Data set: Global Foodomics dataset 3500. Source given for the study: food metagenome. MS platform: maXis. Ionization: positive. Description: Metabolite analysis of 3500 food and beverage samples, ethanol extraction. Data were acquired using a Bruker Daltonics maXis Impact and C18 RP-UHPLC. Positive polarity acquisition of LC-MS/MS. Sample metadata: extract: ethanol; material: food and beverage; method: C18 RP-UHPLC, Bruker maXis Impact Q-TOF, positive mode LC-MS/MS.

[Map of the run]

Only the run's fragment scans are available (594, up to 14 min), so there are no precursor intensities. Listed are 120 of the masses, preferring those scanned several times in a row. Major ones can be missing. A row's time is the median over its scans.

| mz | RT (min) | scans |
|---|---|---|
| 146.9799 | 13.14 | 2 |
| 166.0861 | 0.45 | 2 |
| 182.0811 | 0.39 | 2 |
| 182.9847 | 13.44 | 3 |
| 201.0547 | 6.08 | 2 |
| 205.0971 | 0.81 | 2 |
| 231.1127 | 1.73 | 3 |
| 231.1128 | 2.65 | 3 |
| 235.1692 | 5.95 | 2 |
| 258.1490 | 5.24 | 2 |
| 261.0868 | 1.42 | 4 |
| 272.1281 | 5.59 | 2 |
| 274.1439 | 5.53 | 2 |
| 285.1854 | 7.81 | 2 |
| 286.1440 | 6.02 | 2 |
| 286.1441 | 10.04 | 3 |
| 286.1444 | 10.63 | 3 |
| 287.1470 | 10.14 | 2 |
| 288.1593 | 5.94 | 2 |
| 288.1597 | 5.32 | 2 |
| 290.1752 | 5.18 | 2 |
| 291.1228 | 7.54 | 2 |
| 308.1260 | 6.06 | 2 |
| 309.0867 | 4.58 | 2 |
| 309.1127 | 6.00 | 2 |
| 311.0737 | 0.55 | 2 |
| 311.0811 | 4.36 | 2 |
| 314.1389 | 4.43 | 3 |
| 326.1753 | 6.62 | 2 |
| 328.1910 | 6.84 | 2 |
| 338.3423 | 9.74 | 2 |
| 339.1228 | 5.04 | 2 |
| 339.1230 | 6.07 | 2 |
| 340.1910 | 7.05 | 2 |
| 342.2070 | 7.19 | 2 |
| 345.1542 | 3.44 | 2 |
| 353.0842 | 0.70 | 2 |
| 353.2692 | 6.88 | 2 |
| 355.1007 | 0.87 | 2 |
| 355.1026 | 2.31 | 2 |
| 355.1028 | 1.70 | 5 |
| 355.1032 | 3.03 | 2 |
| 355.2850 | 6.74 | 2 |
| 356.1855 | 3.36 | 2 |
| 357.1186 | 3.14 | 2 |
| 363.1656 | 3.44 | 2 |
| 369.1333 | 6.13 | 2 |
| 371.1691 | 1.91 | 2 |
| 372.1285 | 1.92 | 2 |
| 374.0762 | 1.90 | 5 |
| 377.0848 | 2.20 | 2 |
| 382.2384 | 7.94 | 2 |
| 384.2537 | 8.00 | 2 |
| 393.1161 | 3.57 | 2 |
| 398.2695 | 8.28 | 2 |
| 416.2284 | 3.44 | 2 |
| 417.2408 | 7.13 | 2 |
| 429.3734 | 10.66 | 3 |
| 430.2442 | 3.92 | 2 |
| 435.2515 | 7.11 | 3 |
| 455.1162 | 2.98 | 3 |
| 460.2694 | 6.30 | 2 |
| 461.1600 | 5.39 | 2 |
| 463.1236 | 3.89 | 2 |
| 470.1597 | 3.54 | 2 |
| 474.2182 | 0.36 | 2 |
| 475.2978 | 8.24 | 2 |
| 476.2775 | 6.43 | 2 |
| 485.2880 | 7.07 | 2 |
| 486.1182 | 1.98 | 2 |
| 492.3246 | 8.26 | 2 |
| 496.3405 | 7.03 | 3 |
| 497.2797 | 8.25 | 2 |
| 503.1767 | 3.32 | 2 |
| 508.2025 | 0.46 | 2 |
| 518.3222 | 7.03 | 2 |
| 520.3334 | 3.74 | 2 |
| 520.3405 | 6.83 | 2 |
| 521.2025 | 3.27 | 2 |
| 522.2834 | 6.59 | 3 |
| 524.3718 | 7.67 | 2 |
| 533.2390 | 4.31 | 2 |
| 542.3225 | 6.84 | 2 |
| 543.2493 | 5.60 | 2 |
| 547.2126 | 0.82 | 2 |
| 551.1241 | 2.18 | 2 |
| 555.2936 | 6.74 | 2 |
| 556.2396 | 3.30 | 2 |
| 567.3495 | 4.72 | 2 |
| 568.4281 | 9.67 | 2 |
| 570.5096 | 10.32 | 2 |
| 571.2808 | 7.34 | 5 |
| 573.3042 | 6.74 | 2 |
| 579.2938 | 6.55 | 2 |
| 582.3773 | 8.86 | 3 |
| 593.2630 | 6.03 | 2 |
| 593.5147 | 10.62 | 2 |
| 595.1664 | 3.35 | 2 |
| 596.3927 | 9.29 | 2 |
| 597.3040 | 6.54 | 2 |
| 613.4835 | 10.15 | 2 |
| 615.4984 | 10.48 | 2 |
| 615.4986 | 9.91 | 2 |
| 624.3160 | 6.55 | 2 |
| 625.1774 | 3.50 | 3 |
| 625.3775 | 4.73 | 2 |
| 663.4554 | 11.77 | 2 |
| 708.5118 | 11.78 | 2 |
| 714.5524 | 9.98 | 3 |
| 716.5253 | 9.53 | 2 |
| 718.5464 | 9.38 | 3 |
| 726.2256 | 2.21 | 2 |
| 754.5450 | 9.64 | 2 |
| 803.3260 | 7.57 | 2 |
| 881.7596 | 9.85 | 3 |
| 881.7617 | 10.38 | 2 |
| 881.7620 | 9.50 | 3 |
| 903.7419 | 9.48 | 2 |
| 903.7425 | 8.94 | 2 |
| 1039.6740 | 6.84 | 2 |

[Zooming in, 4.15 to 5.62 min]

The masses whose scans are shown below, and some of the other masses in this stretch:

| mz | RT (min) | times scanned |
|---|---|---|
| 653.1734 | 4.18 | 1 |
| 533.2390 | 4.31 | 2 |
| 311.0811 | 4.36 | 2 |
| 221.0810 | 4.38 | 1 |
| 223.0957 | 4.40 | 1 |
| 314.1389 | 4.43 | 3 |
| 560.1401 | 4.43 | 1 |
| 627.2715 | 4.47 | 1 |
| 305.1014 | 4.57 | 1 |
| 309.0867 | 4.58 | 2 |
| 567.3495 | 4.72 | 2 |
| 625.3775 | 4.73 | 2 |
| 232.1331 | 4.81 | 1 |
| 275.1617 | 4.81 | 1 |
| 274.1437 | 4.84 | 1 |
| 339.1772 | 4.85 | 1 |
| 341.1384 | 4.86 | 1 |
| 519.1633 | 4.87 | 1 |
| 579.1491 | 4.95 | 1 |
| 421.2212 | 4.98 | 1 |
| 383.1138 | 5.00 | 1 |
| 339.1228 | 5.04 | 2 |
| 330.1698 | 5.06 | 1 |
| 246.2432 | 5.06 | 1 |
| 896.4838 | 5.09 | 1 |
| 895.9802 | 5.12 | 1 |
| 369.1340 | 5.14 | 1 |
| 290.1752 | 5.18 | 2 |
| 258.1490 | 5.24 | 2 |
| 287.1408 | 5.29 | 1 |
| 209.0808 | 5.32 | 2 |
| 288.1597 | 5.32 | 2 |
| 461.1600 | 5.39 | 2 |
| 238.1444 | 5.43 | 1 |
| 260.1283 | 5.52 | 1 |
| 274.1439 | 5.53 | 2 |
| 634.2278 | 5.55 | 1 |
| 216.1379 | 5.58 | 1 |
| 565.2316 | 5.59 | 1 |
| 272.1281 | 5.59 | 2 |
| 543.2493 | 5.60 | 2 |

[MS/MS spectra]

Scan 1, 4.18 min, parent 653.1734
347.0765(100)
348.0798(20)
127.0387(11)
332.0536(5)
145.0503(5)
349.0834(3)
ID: Composition C29H33O17+; not identified further. Confidence 1.00.
Peak assignments: 347.0765 C17H15O8+ | 145.0503 C6H9O4+ | 127.0387 C6H7O3+

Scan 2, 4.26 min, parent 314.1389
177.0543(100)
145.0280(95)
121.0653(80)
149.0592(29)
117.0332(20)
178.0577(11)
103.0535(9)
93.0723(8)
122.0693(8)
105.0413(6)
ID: C18H19NO4, seen as [M+H]+. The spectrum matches feruloyltyramine, c1cc(O)c(OC)cc1C=CC(=O)NCCc1ccc(O)cc1 (MSI level 2).
Peak assignments: 177.0543 C10H9O3+ feruloyl acylium | 149.0592 C9H9O2+ (piece *C=Cc1ccc(O)c(OC)c1) | 145.0280 C9H5O2+ | 121.0653 C8H9O+ (piece *CCc1ccc(O)cc1) | 117.0332 C8H5O+ | 103.0535 C8H7+

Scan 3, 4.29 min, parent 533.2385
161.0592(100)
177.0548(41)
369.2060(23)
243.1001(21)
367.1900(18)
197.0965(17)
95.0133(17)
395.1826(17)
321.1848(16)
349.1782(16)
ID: Likely formula C28H36O10 ([M+H]+, ion C28H37O10+). Confidence 0.95.
Peak assignments: 369.2060 C23H29O4+ | 367.1900 C23H27O4+ | 349.1782 C23H25O3+ | 321.1848 C22H25O2+ | 197.0965 C14H13O+ | 177.0548 C10H9O3+ | 161.0592 C10H9O2+ | 95.0133 C5H3O2+
Chance of each structure for C28H36O10 [M+H]+: Nomilinic acid, CC(=O)OC(CC(=O)O)C1(C)C(C(C)(C)O)CC(=O)C2(C)C1CCC1(C)C(c3ccoc3)OC(=O)C3OC312, p=0.48 | CC(=O)OC(C)(C)C1C(=O)CC2(C)C(CCC3(C)C(c4ccoc4)OC(=O)C4OC432)C1(C)C(O)CC(=O)O, p=0.06 | CC(=O)OC1CC2C(C)(C)OC(=O)CC(O)C2(C)C2C(O)CC3(C)C(c4ccoc4)OC(=O)C4OC43C12C, p=0.05 | not listed, p=0.41

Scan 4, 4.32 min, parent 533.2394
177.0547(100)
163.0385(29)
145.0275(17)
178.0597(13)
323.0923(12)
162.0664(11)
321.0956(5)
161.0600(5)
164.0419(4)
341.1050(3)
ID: Tentative composition C28H37O10+. Confidence 0.56.
Peak assignments: 321.0956 C16H17O7+ | 177.0547 C10H9O3+ | 163.0385 C9H7O3+ | 162.0664 C10H10O2+• | 161.0600 C10H9O2+ | 145.0275 C9H5O2+

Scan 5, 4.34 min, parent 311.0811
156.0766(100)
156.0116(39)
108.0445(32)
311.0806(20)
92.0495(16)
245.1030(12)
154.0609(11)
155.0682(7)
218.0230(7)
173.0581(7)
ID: Likely Sulfadimethoxine, COc1cc(NS(=O)(=O)c2ccc(N)cc2)nc(OC)n1 (C12H14N4O4S, [M+H]+). Confidence 0.79.
Peak assignments: 311.0806 C12H15N4O4S+ precursor | 245.1030 C12H13N4O2+ (H2O2S lost) | 218.0230 C6H8N3O4S+ (piece *S(=O)(=O)Nc1cc(OC)nc(OC)n1) | 156.0766 C6H10N3O2+ (piece *Nc1cc(OC)nc(OC)n1) | 156.0116 C6H6NO2S+ (piece *S(=O)(=O)c1ccc(N)cc1) | 154.0609 C6H8N3O2+ (piece *Nc1cc(OC)nc(OC)n1) | 108.0445 C6H6NO+ | 92.0495 C6H6N+ (piece *c1ccc(N)cc1)
Chance of each structure for C12H14N4O4S [M+H]+: Sulfadimethoxine, COc1cc(NS(=O)(=O)c2ccc(N)cc2)nc(OC)n1, p=0.79 | sulphamoprine, COc1cc(OC)nc(NS(=O)(=O)c2ccc(N)cc2)n1, p=0.09 | Sulfadoxine, COc1ncnc(NS(=O)(=O)c2ccc(N)cc2)c1OC, p=0.05 | not listed, p=0.07

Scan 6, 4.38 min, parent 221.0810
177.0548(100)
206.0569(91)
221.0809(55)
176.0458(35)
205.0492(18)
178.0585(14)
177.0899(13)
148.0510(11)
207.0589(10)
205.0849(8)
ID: Likely Eugenitin, COc1cc2oc(C)cc(=O)c2c(O)c1C or a close isomer (C12H12O4, [M+H]+). Confidence 0.74. Class: Benzopyrans.
Peak assignments: 221.0809 C12H13O4+ precursor | 206.0569 C11H10O4+• | 205.0492 C11H9O4+ (CH4 lost) | 177.0899 C11H13O2+ (CO2 lost) | 177.0548 C10H9O3+ (C2H4O lost) | 176.0458 C10H8O3+• | 148.0510 C9H8O2+•
Chance of each structure for C12H12O4 [M+H]+: Eugenitin, COc1cc2oc(C)cc(=O)c2c(O)c1C, p=0.35 | 2,6-dimethyl-5-methoxyl-7-hydroxylchromone, COc1c(C)c(O)cc2oc(C)cc(=O)c12, p=0.06 | Isoeugenitin, COc1cc(O)c2c(=O)cc(C)oc2c1C, p=0.04 | not listed, p=0.55

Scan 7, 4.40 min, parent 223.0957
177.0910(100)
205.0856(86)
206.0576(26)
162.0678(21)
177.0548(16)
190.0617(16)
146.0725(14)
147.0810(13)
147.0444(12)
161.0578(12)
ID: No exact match. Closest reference: 6-hydroxy-8-methoxy-3-methyl-3,4-dihydroisocoumarin, COc1cc(O)cc2c1C(=O)OC(C)C2 ([M+H]+ 209.0808), shifted by +14.0157 (+CH2). (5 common, 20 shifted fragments) So [M+H]+ of C12H14O4. The link is tentative.
Peak assignments: 205.0856 C12H13O3+ (H2O lost) | 190.0617 C11H10O3+• | 177.0910 C11H13O2+ (CH2O2 lost) | 162.0678 C10H10O2+• | 147.0810 C10H11O+ (C2H4O3 lost) | 147.0444 C9H7O2+ (C3H8O2 lost) | 146.0725 C10H10O+•

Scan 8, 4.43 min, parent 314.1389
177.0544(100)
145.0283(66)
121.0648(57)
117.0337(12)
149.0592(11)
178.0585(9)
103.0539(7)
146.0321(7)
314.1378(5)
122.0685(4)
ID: Neutral formula C18H19NO4 ([M+H]+); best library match feruloyltyramine, SMILES N(CCc1ccc(O)cc1)C(=O)C=Cc1ccc(O)c(OC)c1.
Peak assignments: 314.1378 C18H20NO4+ precursor | 177.0544 C10H9O3+ feruloyl acylium | 149.0592 C9H9O2+ (piece *C=Cc1ccc(O)c(OC)c1) | 145.0283 C9H5O2+ | 121.0648 C8H9O+ (piece *CCc1ccc(O)cc1) | 117.0337 C8H5O+ | 103.0539 C8H7+

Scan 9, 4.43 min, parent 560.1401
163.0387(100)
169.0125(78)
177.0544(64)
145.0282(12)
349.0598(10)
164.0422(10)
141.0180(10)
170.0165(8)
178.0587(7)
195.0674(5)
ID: Likely formula C26H22O13 ([M+NH4]+, ion C26H26NO13+). Confidence 0.93.
Peak assignments: 177.0544 C10H9O3+ | 169.0125 C7H5O5+ | 163.0387 C9H7O3+ | 145.0282 C9H5O2+ | 141.0180 C6H5O4+

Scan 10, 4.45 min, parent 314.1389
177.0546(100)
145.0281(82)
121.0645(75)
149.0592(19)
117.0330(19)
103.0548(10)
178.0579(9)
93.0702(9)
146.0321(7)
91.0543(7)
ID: feruloyltyramine, C18H19NO4, [M+H]+, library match (level 2). SMILES COc1cc(C=CC(=O)NCCc2ccc(O)cc2)ccc1O A positional isomer or stereoisomer could give the same spectrum.
Peak assignments: 177.0546 C10H9O3+ feruloyl acylium | 149.0592 C9H9O2+ (piece *C=Cc1ccc(O)c(OC)c1) | 145.0281 C9H5O2+ | 121.0645 C8H9O+ (piece *CCc1ccc(O)cc1) | 117.0330 C8H5O+ | 103.0548 C8H7+ | 93.0702 C7H9+ | 91.0543 C7H7+ benzyl/tropylium

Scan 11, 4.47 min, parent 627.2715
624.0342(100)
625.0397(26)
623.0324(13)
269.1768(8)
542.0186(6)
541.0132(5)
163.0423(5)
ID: Composition C36H39N2O8+; not identified further. A better scan would help confirm this. Some main peaks are unassigned, so the spectrum may be mixed.

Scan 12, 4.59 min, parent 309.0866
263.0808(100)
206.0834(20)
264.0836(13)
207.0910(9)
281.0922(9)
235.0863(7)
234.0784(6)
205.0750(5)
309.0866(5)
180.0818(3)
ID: Likely Flazin, O=C(O)c1cc2c([nH]c3ccccc32)c(-c2ccc(CO)o2)n1 (C17H12N2O4, [M+H]+). Confidence 0.81.
Peak assignments: 309.0866 C17H13N2O4+ precursor | 281.0922 C16H13N2O3+ (CO lost) | 263.0808 C16H11N2O2+ (CH2O2 lost) | 235.0863 C15H11N2O+ (C2H2O3 lost) | 207.0910 C14H11N2+ | 206.0834 C14H10N2+• | 205.0750 C14H9N2+
Chance of each structure for C17H12N2O4 [M+H]+: Flazin, O=C(O)c1cc2c([nH]c3ccccc32)c(-c2ccc(CO)o2)n1, p=0.81 | not listed, p=0.19

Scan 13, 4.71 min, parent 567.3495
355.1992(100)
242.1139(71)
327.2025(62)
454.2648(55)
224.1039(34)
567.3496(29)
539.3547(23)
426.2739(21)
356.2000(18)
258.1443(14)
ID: Likely formula C27H46N6O7 ([M+H]+, ion C27H47N6O7+). Confidence 0.99.
Peak assignments: 567.3496 C27H47N6O7+ precursor | 539.3547 C26H47N6O6+ (CO lost) | 454.2648 C21H36N5O6+ | 426.2739 C25H36N3O3+ | 355.1992 C18H29NO6+• | 327.2025 C15H27N4O4+ | 258.1443 C11H20N3O4+ | 242.1139 C10H16N3O4+ | 224.1039 C12H16O4+•
Chance of each structure for C27H46N6O7 [M+H]+: Cyclo(glycylleucylvalylleucylprolylseryl), CC(C)CC1N=C(O)C(C(C)C)N=C(O)C(CC(C)C)N=C(O)CN=C(O)C(CO)N=C(O)C2CCCN2C1=O, p=0.09 | CCC(C)C1NC(=O)CNC(=O)C(CO)NC(=O)C2CCCN2C(=O)C(C(C)CC)NC(=O)C(C(C)C)NC1=O (in silico), p=0.06 | not listed, p=0.85

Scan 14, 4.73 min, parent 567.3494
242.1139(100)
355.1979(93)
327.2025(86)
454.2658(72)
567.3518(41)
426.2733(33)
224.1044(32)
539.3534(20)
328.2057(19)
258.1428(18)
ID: Likely formula C27H46N6O7 ([M+H]+, ion C27H47N6O7+). Confidence 0.99.
Peak assignments: 567.3518 C27H47N6O7+ precursor | 539.3534 C26H47N6O6+ (CO lost) | 454.2658 C21H36N5O6+ | 426.2733 C25H36N3O3+ | 355.1979 C16H27N4O5+ | 327.2025 C15H27N4O4+ | 258.1428 C9H18N6O3+• | 242.1139 C10H16N3O4+
Chance of each structure for C27H46N6O7 [M+H]+: Cyclo(glycylleucylvalylleucylprolylseryl), CC(C)CC1N=C(O)C(C(C)C)N=C(O)C(CC(C)C)N=C(O)CN=C(O)C(CO)N=C(O)C2CCCN2C1=O, p=0.09 | CCC(C)C1NC(=O)CNC(=O)C(CO)NC(=O)C2CCCN2C(=O)C(C(C)CC)NC(=O)C(C(C)C)NC1=O (in silico), p=0.06 | not listed, p=0.85

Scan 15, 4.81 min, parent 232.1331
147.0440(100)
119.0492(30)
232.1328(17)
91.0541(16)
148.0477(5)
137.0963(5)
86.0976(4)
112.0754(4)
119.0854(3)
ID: Composition C14H18NO2+; not identified further. Confidence 1.00.
Peak assignments: 232.1328 C14H18NO2+ precursor | 147.0440 C9H7O2+ (C5H11N lost) | 137.0963 C9H13O+ (C5H5NO lost) | 119.0492 C8H7O+ | 91.0541 C7H7+

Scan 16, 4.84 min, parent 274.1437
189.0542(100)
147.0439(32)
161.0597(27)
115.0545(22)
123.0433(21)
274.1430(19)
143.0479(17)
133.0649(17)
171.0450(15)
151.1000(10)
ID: Composition C16H20NO3+; not identified further. Confidence 1.00.
Peak assignments: 274.1430 C16H20NO3+ precursor | 189.0542 C11H9O3+ (C5H11N lost) | 161.0597 C10H9O2+ | 147.0439 C9H7O2+ | 133.0649 C9H9O+ | 123.0433 C7H7O2+ | 115.0545 C9H7+

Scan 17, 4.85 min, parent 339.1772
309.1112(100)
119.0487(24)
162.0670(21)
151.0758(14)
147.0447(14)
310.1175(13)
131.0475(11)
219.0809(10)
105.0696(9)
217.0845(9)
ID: Low-mass fragments fit 105.0696 C8H9+. No confident formula. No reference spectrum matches.

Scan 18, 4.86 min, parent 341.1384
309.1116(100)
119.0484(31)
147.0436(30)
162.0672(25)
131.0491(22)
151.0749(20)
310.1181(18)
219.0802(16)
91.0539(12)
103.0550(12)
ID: Composition C20H21O5+; not identified further. Confidence 0.99.
Peak assignments: 309.1116 C19H17O4+ (CH4O lost) | 219.0802 C16H11O+ | 162.0672 C10H10O2+• | 151.0749 C9H11O2+ | 147.0436 C9H7O2+ | 131.0491 C9H7O+ | 119.0484 C8H7O+ | 103.0550 C8H7+ | 91.0539 C7H7+

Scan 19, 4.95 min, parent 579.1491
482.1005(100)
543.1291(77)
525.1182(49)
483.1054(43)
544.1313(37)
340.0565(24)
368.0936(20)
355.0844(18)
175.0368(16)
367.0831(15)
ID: Likely formula C30H26O12 ([M+H]+, ion C30H27O12+). Confidence 0.96.
Peak assignments: 543.1291 C30H23O10+ (2 H2O lost) | 525.1182 C30H21O9+ (3 H2O lost) | 482.1005 C28H18O8+• | 340.0565 C18H12O7+•
Chance of each structure for C30H26O12 [M+H]+: COc1cc(O)c(C(=O)O)c(-c2c(C)cc(O)c(O)c2-c2c(O)c(O)cc(C)c2-c2cc(OC)cc(O)c2C(=O)O)c1, p=0.15 | COc1cc(C=CC(=O)O)cc(C(=Cc2cc(OC)c(O)c(-c3cc(C=CC(=O)O)cc(OC)c3O)c2)C(=O)O)c1O, p=0.13 | not listed, p=0.72

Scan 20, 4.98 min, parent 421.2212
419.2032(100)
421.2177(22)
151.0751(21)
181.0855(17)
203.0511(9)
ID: Tentative composition C23H33O7+. A better scan would help confirm this.

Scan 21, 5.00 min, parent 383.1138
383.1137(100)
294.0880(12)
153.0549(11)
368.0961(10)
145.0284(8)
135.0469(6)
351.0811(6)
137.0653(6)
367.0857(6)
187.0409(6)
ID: Composition C21H19O7+; not identified further. A better scan would help confirm this.

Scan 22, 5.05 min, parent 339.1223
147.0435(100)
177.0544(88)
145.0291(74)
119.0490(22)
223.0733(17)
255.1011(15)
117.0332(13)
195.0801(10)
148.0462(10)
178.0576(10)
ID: Neutral formula C20H18O5 ([M+H]+); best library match Demethoxycurcumin, SMILES c1cc(C=CC(=O)CC(=O)C=Cc2ccc(O)c(OC)c2)ccc1O.
Peak assignments: 255.1011 C16H15O3+ (C4H4O2 lost) | 195.0801 C14H11O+ | 177.0544 C10H9O3+ feruloyl acylium | 147.0435 C9H7O2+ coumaroyl acylium | 145.0291 C9H5O2+ | 119.0490 C8H7O+ (piece *C=Cc1ccc(O)cc1) | 117.0332 C8H5O+

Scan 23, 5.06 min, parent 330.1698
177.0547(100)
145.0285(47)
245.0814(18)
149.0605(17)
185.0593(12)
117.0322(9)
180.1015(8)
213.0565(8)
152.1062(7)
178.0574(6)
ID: Composition C19H24NO4+; not identified further. Confidence 0.94. Class: Cinnamic acids and derivatives.
Peak assignments: 245.0814 C14H13O4+ (C5H11N lost) | 185.0593 C12H9O2+ | 180.1015 C10H14NO2+ | 177.0547 C10H9O3+ | 152.1062 C9H14NO+ | 149.0605 C9H9O2+ | 145.0285 C9H5O2+

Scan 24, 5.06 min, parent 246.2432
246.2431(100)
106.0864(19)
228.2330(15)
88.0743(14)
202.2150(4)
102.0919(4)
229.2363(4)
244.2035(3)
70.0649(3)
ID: Composition C14H32NO2+; not identified further. Confidence 1.00.
Peak assignments: 246.2431 C14H32NO2+ precursor | 228.2330 C14H30NO+ (H2O lost)

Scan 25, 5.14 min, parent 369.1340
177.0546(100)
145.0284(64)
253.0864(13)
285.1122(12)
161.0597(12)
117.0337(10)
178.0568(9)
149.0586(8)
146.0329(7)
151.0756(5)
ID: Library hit: curcumin; C21H20O6; [M+H]+; c1c(C=CC(=O)CC(=O)C=Cc2ccc(O)c(OC)c2)ccc(O)c1OC. Could also be COc1cc(C=CC(=O)C=C(O)C=Cc2ccc(O)c(OC)c2)ccc1O.
Peak assignments: 285.1122 C17H17O4+ (C4H4O2 lost) | 253.0864 C16H13O3+ | 177.0546 C10H9O3+ | 161.0597 C10H9O2+ | 151.0756 C9H11O2+ | 145.0284 C9H5O2+ | 117.0337 C8H5O+

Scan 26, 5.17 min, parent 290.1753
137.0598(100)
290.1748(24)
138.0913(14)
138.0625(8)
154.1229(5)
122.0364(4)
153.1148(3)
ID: Composition C17H24NO3+; not identified further. Confidence 0.99. Class: Phenols.
Peak assignments: 290.1748 C17H24NO3+ precursor | 154.1229 C9H16NO+ | 138.0913 C8H12NO+ | 137.0598 C8H9O2+

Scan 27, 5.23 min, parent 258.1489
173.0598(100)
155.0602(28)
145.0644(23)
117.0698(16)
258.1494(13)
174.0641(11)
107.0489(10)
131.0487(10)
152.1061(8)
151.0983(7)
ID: Composition C16H20NO2+; not identified further. Confidence 1.00.
Peak assignments: 258.1494 C16H20NO2+ precursor | 173.0598 C11H9O2+ (C5H11N lost) | 152.1061 C9H14NO+ | 145.0644 C10H9O+ | 131.0487 C9H7O+ | 117.0698 C9H9+ | 107.0489 C7H7O+

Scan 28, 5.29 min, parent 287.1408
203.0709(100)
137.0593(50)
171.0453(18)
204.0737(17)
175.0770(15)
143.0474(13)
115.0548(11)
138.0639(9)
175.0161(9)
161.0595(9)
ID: Tentative composition C19H20NaO+. Another ion of the same compound would help confirm this. Some main peaks are unassigned, so the spectrum may be mixed.

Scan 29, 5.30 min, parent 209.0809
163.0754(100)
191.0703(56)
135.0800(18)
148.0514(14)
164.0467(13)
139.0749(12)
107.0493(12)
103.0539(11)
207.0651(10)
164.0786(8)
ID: Likely formula C11H12O4 ([M+H]+, ion C11H13O4+). Confidence 0.98. Class: Benzopyrans.
Peak assignments: 191.0703 C11H11O3+ (H2O lost) | 164.0467 C9H8O3+• | 163.0754 C10H11O2+ (CH2O2 lost) | 148.0514 C9H8O2+• | 139.0749 C8H11O2+ (C3H2O2 lost) | 135.0800 C9H11O+ (C2H2O3 lost) | 107.0493 C7H7O+ | 103.0539 C8H7+

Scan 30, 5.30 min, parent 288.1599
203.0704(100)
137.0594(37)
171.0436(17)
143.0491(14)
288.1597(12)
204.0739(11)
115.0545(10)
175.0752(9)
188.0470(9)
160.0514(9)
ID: Composition C17H22NO3+; not identified further. Confidence 1.00. Class: Phenols.
Peak assignments: 288.1597 C17H22NO3+ precursor | 203.0704 C12H11O3+ (C5H11N lost) | 175.0752 C11H11O2+ | 171.0436 C11H7O2+ | 143.0491 C10H7O+ | 137.0594 C8H9O2+ | 115.0545 C9H7+

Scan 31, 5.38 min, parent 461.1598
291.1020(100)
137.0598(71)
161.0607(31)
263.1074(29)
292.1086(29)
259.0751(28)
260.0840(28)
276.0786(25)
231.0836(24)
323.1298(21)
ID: Likely formula C27H24O7 ([M+H]+, ion C27H25O7+). Confidence 0.76.
Peak assignments: 292.1086 C19H16O3+• | 291.1020 C19H15O3+ | 276.0786 C18H12O3+• | 263.1074 C18H15O2+ | 260.0840 C18H12O2+• | 259.0751 C18H11O2+ | 137.0598 C8H9O2+

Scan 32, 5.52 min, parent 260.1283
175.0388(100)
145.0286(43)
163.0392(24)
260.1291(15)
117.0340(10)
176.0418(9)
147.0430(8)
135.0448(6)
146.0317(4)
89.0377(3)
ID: C15H17NO3, seen as [M+H]+. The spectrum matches Ilepcimide, O=C(C=Cc1ccc2c(c1)OCO2)N1CCCCC1 (MSI level 2).
Peak assignments: 260.1291 C15H18NO3+ precursor | 175.0388 C10H7O3+ (piece *C(=O)C=Cc1ccc2c(c1)OCO2) | 163.0392 C9H7O3+ caffeoyl acylium | 147.0430 C9H7O2+ coumaroyl acylium | 145.0286 C9H5O2+ | 135.0448 C8H7O2+ | 117.0340 C8H5O+ | 89.0377 C7H5+

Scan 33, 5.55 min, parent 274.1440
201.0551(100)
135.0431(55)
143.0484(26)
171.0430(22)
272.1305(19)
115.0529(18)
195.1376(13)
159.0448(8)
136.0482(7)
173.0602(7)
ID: Composition C16H20NO3+; not identified further. A better scan would help confirm this. Confidence 0.98.
Peak assignments: 201.0551 C12H9O3+ (C4H11N lost) | 173.0602 C11H9O2+ | 171.0430 C11H7O2+ | 159.0448 C10H7O2+ | 143.0484 C10H7O+ | 135.0431 C8H7O2+

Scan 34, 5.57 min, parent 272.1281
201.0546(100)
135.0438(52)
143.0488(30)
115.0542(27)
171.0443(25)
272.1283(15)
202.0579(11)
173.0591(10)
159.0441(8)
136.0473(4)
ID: Neutral formula C16H17NO3 ([M+H]+); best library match Piperyline, SMILES O=C(C=CC=Cc1ccc2c(c1)OCO2)N1CCCC1. A positional isomer or stereoisomer could give the same spectrum.
Peak assignments: 272.1283 C16H18NO3+ precursor | 201.0546 C12H9O3+ (piece *C(=O)C=CC=Cc1ccc2c(c1)OCO2) | 173.0591 C11H9O2+ (piece *C=CC=Cc1ccc2c(c1)OCO2) | 171.0443 C11H7O2+ | 159.0441 C10H7O2+ | 143.0488 C10H7O+ | 135.0438 C8H7O2+ | 115.0542 C9H7+

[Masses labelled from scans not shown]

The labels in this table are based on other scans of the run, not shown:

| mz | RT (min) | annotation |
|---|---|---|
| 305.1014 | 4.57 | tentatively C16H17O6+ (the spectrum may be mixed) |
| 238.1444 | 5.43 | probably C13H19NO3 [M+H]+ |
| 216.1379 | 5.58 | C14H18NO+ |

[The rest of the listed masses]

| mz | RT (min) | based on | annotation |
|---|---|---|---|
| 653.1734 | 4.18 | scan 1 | C29H33O17+ |
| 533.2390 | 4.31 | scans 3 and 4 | probably C28H36O10 [M+H]+ |
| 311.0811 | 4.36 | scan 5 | likely Sulfadimethoxine, C12H14N4O4S [M+H]+, often an added standard |
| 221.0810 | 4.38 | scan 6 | likely Eugenitin or an isomer, C12H12O4 [M+H]+ |
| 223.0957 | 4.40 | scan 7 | probably C12H14O4 [M+H]+ |
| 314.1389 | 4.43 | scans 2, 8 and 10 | putatively feruloyltyramine, C18H19NO4 [M+H]+ |
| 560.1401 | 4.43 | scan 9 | probably C26H22O13 [M+NH4]+ |
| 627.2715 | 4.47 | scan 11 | probably C36H39N2O8+ (the spectrum may be mixed) |
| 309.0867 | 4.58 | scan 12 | likely Flazin, C17H12N2O4 [M+H]+ |
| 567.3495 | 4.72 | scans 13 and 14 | probably C27H46N6O7 [M+H]+ |
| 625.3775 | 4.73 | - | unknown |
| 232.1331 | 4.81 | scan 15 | C14H18NO2+ |
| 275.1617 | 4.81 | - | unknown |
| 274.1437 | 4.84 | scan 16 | C16H20NO3+ |
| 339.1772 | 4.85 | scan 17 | unknown |
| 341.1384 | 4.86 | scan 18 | C20H21O5+ |
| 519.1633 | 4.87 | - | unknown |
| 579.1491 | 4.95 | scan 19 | probably C30H26O12 [M+H]+ |
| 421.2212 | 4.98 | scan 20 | tentatively C23H33O7+ |
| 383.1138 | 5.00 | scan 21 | probably C21H19O7+ |
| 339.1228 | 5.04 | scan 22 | putatively Demethoxycurcumin, C20H18O5 [M+H]+ |
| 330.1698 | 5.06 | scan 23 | C19H24NO4+ |
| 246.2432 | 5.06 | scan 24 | C14H32NO2+ |
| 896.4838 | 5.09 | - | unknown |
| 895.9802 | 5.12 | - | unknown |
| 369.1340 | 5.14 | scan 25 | putatively curcumin or an isomer, C21H20O6 [M+H]+ |
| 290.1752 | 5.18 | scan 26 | C17H24NO3+ |
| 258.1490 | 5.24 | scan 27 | C16H20NO2+ |
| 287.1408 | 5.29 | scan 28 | tentatively C19H20NaO+ (the spectrum may be mixed) |
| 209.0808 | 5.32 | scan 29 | probably C11H12O4 [M+H]+ |
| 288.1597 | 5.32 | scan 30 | C17H22NO3+ |
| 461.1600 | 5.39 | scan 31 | probably C27H24O7 [M+H]+ |
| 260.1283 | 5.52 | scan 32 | putatively Ilepcimide, C15H17NO3 [M+H]+ |
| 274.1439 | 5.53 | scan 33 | probably C16H20NO3+ |
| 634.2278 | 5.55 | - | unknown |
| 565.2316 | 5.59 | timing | probably [2M+Na]+ of the molecule that gives 272.1281 (putatively Piperyline) |
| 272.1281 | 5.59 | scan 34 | putatively Piperyline, C16H17NO3 [M+H]+ |
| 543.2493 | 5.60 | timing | probably [2M+H]+ of the molecule that gives 272.1281 (putatively Piperyline) |

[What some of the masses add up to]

- At 5.59 min, 3 masses probably come from one molecule, putatively Piperyline (C16H17NO3): 272.1281 [M+H]+, 543.2493 [2M+H]+ and 565.2316 [2M+Na]+.